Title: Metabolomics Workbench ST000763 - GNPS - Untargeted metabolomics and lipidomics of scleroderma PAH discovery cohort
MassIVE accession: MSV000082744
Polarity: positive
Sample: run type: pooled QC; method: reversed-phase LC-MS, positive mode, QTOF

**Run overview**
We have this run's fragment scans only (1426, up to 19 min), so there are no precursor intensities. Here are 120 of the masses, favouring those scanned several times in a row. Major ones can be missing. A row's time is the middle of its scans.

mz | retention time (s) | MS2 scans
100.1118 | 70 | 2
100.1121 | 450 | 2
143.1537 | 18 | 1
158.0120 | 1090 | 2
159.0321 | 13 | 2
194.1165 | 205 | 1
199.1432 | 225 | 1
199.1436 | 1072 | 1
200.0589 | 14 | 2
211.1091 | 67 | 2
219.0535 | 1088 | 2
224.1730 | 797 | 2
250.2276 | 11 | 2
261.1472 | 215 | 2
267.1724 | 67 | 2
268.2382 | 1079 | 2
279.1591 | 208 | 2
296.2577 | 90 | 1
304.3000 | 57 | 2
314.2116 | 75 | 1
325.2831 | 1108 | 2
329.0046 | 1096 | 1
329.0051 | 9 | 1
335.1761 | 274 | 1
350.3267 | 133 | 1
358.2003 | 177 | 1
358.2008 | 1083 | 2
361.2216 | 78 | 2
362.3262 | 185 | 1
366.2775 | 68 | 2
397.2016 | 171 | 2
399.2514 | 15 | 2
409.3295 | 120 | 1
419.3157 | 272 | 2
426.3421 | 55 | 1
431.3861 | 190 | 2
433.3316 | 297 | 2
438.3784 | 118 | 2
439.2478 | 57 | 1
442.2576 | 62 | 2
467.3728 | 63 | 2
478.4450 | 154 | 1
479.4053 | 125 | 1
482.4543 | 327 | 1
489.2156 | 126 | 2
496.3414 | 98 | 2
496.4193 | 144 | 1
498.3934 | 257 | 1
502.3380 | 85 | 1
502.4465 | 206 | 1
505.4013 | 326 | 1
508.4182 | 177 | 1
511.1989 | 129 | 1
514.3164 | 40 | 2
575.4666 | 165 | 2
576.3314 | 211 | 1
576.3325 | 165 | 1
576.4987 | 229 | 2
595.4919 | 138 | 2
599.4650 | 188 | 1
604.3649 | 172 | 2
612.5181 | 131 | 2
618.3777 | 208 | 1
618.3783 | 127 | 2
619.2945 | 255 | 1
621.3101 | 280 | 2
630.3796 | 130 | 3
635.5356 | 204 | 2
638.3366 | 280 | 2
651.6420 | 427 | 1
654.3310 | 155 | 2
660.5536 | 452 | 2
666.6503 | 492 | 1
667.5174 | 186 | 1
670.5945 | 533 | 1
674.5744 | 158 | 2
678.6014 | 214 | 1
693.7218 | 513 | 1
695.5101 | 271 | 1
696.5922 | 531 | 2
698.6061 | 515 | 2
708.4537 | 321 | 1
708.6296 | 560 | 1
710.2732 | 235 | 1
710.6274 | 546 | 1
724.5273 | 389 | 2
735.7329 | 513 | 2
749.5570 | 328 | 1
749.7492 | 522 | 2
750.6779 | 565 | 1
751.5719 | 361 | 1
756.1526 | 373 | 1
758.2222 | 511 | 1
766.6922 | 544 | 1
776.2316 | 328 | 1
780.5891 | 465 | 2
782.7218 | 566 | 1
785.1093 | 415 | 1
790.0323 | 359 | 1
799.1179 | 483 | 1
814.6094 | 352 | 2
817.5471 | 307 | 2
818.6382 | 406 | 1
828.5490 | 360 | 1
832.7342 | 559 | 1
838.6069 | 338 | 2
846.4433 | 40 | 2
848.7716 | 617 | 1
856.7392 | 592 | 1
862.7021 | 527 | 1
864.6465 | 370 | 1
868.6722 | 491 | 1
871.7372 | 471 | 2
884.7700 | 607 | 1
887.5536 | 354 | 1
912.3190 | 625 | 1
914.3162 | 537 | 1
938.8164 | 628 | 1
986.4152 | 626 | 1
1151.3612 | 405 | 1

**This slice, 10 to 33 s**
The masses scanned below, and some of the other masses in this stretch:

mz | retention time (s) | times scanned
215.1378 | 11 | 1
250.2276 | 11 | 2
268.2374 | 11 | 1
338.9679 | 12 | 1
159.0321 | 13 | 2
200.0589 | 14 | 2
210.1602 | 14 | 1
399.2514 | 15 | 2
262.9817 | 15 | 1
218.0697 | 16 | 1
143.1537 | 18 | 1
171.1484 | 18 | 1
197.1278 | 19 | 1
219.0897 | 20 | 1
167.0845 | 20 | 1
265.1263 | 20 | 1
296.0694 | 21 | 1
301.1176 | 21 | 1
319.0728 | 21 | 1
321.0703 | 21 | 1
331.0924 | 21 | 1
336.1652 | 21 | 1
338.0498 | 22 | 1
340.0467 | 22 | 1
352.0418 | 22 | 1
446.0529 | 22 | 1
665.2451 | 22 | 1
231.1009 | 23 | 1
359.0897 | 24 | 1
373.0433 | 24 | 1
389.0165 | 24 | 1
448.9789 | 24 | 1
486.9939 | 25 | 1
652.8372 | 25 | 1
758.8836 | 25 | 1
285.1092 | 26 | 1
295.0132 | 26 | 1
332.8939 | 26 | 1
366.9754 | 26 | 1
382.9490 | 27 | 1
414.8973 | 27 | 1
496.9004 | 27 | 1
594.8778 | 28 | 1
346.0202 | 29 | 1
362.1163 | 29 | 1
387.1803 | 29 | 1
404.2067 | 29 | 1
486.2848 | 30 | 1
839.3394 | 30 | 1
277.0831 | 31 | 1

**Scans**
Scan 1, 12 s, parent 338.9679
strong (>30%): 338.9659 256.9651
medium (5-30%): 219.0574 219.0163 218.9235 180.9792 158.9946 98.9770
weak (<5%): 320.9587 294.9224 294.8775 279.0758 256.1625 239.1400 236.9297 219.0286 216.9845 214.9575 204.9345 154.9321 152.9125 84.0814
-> Reads as inorganic or metal-containing ion. A better scan would help confirm this. Estimated probability 0.75.

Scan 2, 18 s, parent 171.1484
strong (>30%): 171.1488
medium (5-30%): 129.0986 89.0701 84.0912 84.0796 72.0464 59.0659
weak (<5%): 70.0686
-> Ion formula C9H19N2O+; adduct and structure open. A better scan would help confirm this.

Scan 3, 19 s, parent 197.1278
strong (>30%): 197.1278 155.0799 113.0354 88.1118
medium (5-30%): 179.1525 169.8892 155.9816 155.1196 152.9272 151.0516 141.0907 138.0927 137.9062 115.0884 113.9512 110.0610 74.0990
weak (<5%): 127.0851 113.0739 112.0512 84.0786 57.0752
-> Ion formula probably C10H17N2O2+. A better scan would help confirm this.

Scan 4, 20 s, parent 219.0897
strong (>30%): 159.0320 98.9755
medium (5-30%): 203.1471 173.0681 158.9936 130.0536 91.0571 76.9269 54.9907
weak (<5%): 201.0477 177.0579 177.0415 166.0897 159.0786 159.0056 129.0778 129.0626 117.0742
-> Reads as metal adduct ion. Estimated probability 0.71.

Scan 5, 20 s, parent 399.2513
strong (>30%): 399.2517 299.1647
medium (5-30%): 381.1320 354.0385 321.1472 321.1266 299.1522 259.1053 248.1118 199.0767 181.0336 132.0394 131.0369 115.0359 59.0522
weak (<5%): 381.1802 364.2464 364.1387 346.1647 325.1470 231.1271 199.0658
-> Ion formula probably C18H40O7P+.

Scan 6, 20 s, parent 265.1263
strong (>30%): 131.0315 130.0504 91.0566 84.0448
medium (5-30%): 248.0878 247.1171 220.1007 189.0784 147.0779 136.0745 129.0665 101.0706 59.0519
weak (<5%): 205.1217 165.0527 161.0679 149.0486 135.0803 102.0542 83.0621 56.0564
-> By mass alone: 130.0504 C5H8NO3+, 101.0706 C4H9N2O+, 84.0448 C4H6NO+. Commonly read as 84.0448 (glutamate or glutamine fragment), though other structures fit.

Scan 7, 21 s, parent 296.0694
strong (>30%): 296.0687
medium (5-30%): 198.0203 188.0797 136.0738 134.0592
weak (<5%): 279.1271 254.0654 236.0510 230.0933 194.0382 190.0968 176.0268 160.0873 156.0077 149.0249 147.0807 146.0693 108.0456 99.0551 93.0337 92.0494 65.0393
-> Acetyl-sulfamethoxazole, CC(=O)Nc1ccc(S(=O)(=O)Nc2cc(C)on2)cc1; C12H13N3O4S, [M+H]+. No standard was run. Estimated probability 0.95. Class: Benzene and substituted derivatives.
Peak formulas, by exact mass: 296.0687: precursor; 230.0933: C12H12N3O2+ loss of H2O2S; 194.0382: C8H8N3OS+; 190.0968: C10H12N3O+; 176.0268: C8H6N3S+; 160.0873: C9H10N3+; 147.0807: C10H11O+; 134.0592: C8H8NO+ (*c1ccc(NC(C)=O)cc1); 99.0551: C4H7N2O+ (*Nc1cc(C)on1); 93.0337: C6H5O+; 92.0494: C6H6N+; 65.0393: C5H5+
Candidates for C12H13N3O4S [M+H]+, with the chance of each: 95% Acetyl-sulfamethoxazole, CC(=O)Nc1ccc(S(=O)(=O)Nc2cc(C)on2)cc1; 5% something else

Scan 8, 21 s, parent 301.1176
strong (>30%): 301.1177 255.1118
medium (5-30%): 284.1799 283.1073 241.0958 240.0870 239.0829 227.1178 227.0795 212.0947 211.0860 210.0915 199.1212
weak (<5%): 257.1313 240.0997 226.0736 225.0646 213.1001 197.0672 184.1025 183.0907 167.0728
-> Likely formula C16H16N2O4 ([M+H]+, ion C16H17N2O4+). Estimated probability 0.90.
Peak formulas, by exact mass: 301.1177: precursor; 283.1073: C16H15N2O3+ loss of H2O; 255.1118: C15H15N2O2+ loss of CH2O2; 241.0958: C14H13N2O2+ loss of C2H4O2; 239.0829: C14H11N2O2+ loss of C2H6O2; 227.1178: C14H15N2O+ loss of C2H2O3; 212.0947: C13H12N2O+•; 211.0860: C13H11N2O+ loss of C3H6O3; 210.0915: C14H12NO+ loss of C2H5NO3

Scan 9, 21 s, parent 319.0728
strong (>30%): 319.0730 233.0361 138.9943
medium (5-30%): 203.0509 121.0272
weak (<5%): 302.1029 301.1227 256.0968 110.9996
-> Fenofibric acid, CC(C)(Oc1ccc(C(=O)c2ccc(Cl)cc2)cc1)C(=O)O; C17H15ClO4, [M+H]+. No standard was run. Estimated probability 0.96. Class: Benzene and substituted derivatives.
Peak formulas, by exact mass: 319.0730: precursor; 233.0361: C13H10ClO2+ (*Oc1ccc(C(=O)c2ccc(Cl)cc2)cc1); 138.9943: C7H4ClO+ (*C(=O)c1ccc(Cl)cc1); 110.9996: C6H4Cl+ (*c1ccc(Cl)cc1)
Candidates for C17H15ClO4 [M+H]+, with the chance of each: 96% Fenofibric acid, CC(C)(Oc1ccc(C(=O)c2ccc(Cl)cc2)cc1)C(=O)O; 4% something else

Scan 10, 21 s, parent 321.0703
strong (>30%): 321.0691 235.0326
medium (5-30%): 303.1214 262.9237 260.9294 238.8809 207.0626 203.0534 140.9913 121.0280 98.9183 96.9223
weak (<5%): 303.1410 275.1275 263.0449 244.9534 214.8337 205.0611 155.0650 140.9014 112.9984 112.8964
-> [M+H]+ of C17H15ClO4; best candidate, uncertain: Fenofibric acid, CC(C)(Oc1ccc(C(=O)c2ccc(Cl)cc2)cc1)C(=O)O. The selected precursor is its M+2 isotope peak. Estimated probability 0.64.

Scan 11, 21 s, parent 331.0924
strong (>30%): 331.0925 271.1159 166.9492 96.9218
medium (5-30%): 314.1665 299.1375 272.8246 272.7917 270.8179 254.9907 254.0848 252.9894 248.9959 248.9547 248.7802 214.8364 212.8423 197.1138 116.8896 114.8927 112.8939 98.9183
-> Ion formula probably C19H16NaO4+. This ion alone may not settle the call. Some main peaks are unassigned, so the spectrum may be mixed.

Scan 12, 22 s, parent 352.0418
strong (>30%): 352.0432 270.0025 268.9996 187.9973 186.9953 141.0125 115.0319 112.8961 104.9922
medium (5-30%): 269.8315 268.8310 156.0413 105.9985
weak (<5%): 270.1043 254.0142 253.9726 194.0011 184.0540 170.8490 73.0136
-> Ion formula C14H14N3O4S2+; adduct and structure open. Estimated probability 0.96. Class: Benzothiazines.
Peak formulas, by exact mass: 352.0432: precursor; 156.0413: C5H6N3O3+; 141.0125: C5H5N2OS+; 115.0319: C4H7N2S+

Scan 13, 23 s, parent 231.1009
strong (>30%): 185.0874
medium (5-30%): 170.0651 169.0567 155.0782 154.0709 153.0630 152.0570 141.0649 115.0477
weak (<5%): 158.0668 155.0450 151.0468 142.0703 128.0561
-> Ion formula C14H15O3+; adduct and structure open. A better scan would help confirm this. Some main peaks are unassigned, so the spectrum may be mixed.

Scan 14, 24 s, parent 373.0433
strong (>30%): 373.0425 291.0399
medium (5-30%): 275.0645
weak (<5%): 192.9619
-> Ion formula probably C16H12F2N2NaO3S+. This ion alone may not settle the call. Estimated probability 0.87.
Peak formulas, by exact mass: 373.0425: precursor; 291.0399: C14H9F2N2OS+ loss of C2H3NaO2

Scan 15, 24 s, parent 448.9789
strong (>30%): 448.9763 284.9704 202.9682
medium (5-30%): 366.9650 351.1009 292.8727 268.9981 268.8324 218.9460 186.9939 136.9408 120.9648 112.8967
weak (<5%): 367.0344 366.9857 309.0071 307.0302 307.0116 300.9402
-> Reads as inorganic or metal-containing ion. Estimated probability 0.80.

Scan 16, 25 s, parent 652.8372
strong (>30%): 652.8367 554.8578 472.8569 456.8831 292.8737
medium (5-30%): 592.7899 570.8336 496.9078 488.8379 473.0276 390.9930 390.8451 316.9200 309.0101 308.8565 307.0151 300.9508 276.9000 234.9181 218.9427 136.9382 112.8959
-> Reads as inorganic or metal-containing ion. Estimated probability 0.80.

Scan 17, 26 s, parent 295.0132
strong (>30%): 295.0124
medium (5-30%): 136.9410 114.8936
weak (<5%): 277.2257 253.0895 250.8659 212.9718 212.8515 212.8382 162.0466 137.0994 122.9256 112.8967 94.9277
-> Reads as inorganic or metal-containing ion. Estimated probability 0.80.

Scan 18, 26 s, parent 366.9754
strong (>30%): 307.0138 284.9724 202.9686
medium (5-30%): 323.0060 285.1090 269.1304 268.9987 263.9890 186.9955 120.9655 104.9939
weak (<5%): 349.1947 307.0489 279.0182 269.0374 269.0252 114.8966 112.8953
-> Reads as inorganic or metal-containing ion. Estimated probability 0.80.

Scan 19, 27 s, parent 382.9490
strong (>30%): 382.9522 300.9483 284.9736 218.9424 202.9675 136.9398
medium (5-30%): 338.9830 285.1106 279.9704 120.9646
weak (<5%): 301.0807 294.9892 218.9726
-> Reads as inorganic or metal-containing ion. Estimated probability 0.80.

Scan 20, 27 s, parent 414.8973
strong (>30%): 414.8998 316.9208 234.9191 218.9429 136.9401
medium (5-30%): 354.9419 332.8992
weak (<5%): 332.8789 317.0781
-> Reads as inorganic or metal-containing ion. Estimated probability 0.80.

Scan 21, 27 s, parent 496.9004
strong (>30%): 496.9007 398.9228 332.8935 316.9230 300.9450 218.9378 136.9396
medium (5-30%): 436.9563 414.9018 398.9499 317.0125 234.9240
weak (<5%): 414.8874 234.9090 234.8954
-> Reads as inorganic or metal-containing ion. Estimated probability 0.80.

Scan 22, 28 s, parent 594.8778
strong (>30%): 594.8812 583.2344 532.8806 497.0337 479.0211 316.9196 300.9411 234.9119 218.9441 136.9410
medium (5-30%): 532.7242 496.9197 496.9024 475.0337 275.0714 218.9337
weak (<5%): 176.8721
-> Reads as inorganic or metal-containing ion. A better scan would help confirm this. Estimated probability 0.78.

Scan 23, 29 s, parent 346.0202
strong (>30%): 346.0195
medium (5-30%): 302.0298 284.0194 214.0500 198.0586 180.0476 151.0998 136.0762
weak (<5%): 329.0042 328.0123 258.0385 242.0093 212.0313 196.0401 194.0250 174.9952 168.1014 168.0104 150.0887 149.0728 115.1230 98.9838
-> Reads as metal adduct ion. Estimated probability 0.55.

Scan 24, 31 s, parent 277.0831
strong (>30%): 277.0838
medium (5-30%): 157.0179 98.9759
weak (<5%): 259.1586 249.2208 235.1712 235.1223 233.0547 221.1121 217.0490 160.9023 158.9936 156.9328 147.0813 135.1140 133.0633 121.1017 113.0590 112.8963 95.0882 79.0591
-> Ion formula probably C16H14NaO3+. This ion alone may not settle the call.

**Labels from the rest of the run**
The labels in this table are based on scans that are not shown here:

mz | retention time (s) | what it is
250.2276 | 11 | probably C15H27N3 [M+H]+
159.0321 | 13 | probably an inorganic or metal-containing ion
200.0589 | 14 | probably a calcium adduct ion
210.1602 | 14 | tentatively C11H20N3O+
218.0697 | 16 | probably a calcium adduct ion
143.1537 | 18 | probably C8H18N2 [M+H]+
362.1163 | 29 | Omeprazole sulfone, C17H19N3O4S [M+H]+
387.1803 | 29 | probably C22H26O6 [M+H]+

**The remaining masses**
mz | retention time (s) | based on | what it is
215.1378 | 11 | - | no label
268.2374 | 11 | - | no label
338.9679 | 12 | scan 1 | probably an inorganic or metal-containing ion
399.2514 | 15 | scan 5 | tentatively C18H40O7P+
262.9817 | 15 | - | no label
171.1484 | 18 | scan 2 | probably C9H19N2O+
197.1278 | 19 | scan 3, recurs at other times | tentatively C10H17N2O2+ (perhaps background, or a peak's tail)
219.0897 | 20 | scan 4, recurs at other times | probably a metal adduct ion (perhaps background, or a peak's tail)
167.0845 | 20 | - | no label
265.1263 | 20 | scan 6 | no label
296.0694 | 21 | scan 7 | Acetyl-sulfamethoxazole, C12H13N3O4S [M+H]+
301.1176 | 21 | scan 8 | probably C16H16N2O4 [M+H]+
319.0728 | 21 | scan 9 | Fenofibric acid, C17H15ClO4 [M+H]+
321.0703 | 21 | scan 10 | perhaps an isotope peak of C17H16ClO4+
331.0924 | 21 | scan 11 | tentatively C19H16NaO4+ (the spectrum may be mixed)
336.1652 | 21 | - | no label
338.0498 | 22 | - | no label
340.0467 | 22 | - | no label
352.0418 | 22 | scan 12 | C14H14N3O4S2+
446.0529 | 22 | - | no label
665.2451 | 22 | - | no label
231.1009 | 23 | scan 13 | probably C14H15O3+ (the spectrum may be mixed)
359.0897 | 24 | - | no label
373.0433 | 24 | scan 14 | tentatively C16H12F2N2NaO3S+
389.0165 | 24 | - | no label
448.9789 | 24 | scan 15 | probably an inorganic or metal-containing ion
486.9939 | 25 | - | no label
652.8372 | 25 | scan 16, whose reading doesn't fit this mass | no label
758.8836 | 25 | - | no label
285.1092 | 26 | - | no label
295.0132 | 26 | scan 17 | probably an inorganic or metal-containing ion
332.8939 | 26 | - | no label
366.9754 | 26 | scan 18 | probably an inorganic or metal-containing ion
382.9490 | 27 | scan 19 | probably an inorganic or metal-containing ion
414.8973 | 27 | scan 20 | probably an inorganic or metal-containing ion
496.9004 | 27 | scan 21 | probably an inorganic or metal-containing ion
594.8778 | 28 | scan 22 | probably an inorganic or metal-containing ion
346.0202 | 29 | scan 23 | probably a metal adduct ion
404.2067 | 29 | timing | probably [M+NH4]+ of the molecule that gives 387.1803 (C22H26O6)
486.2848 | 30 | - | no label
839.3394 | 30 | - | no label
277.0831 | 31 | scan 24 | tentatively C16H14NaO3+

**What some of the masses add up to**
- At 29 s, 2 masses probably come from one molecule, C22H26O6: 387.1803 [M+H]+ and 404.2067 [M+NH4]+.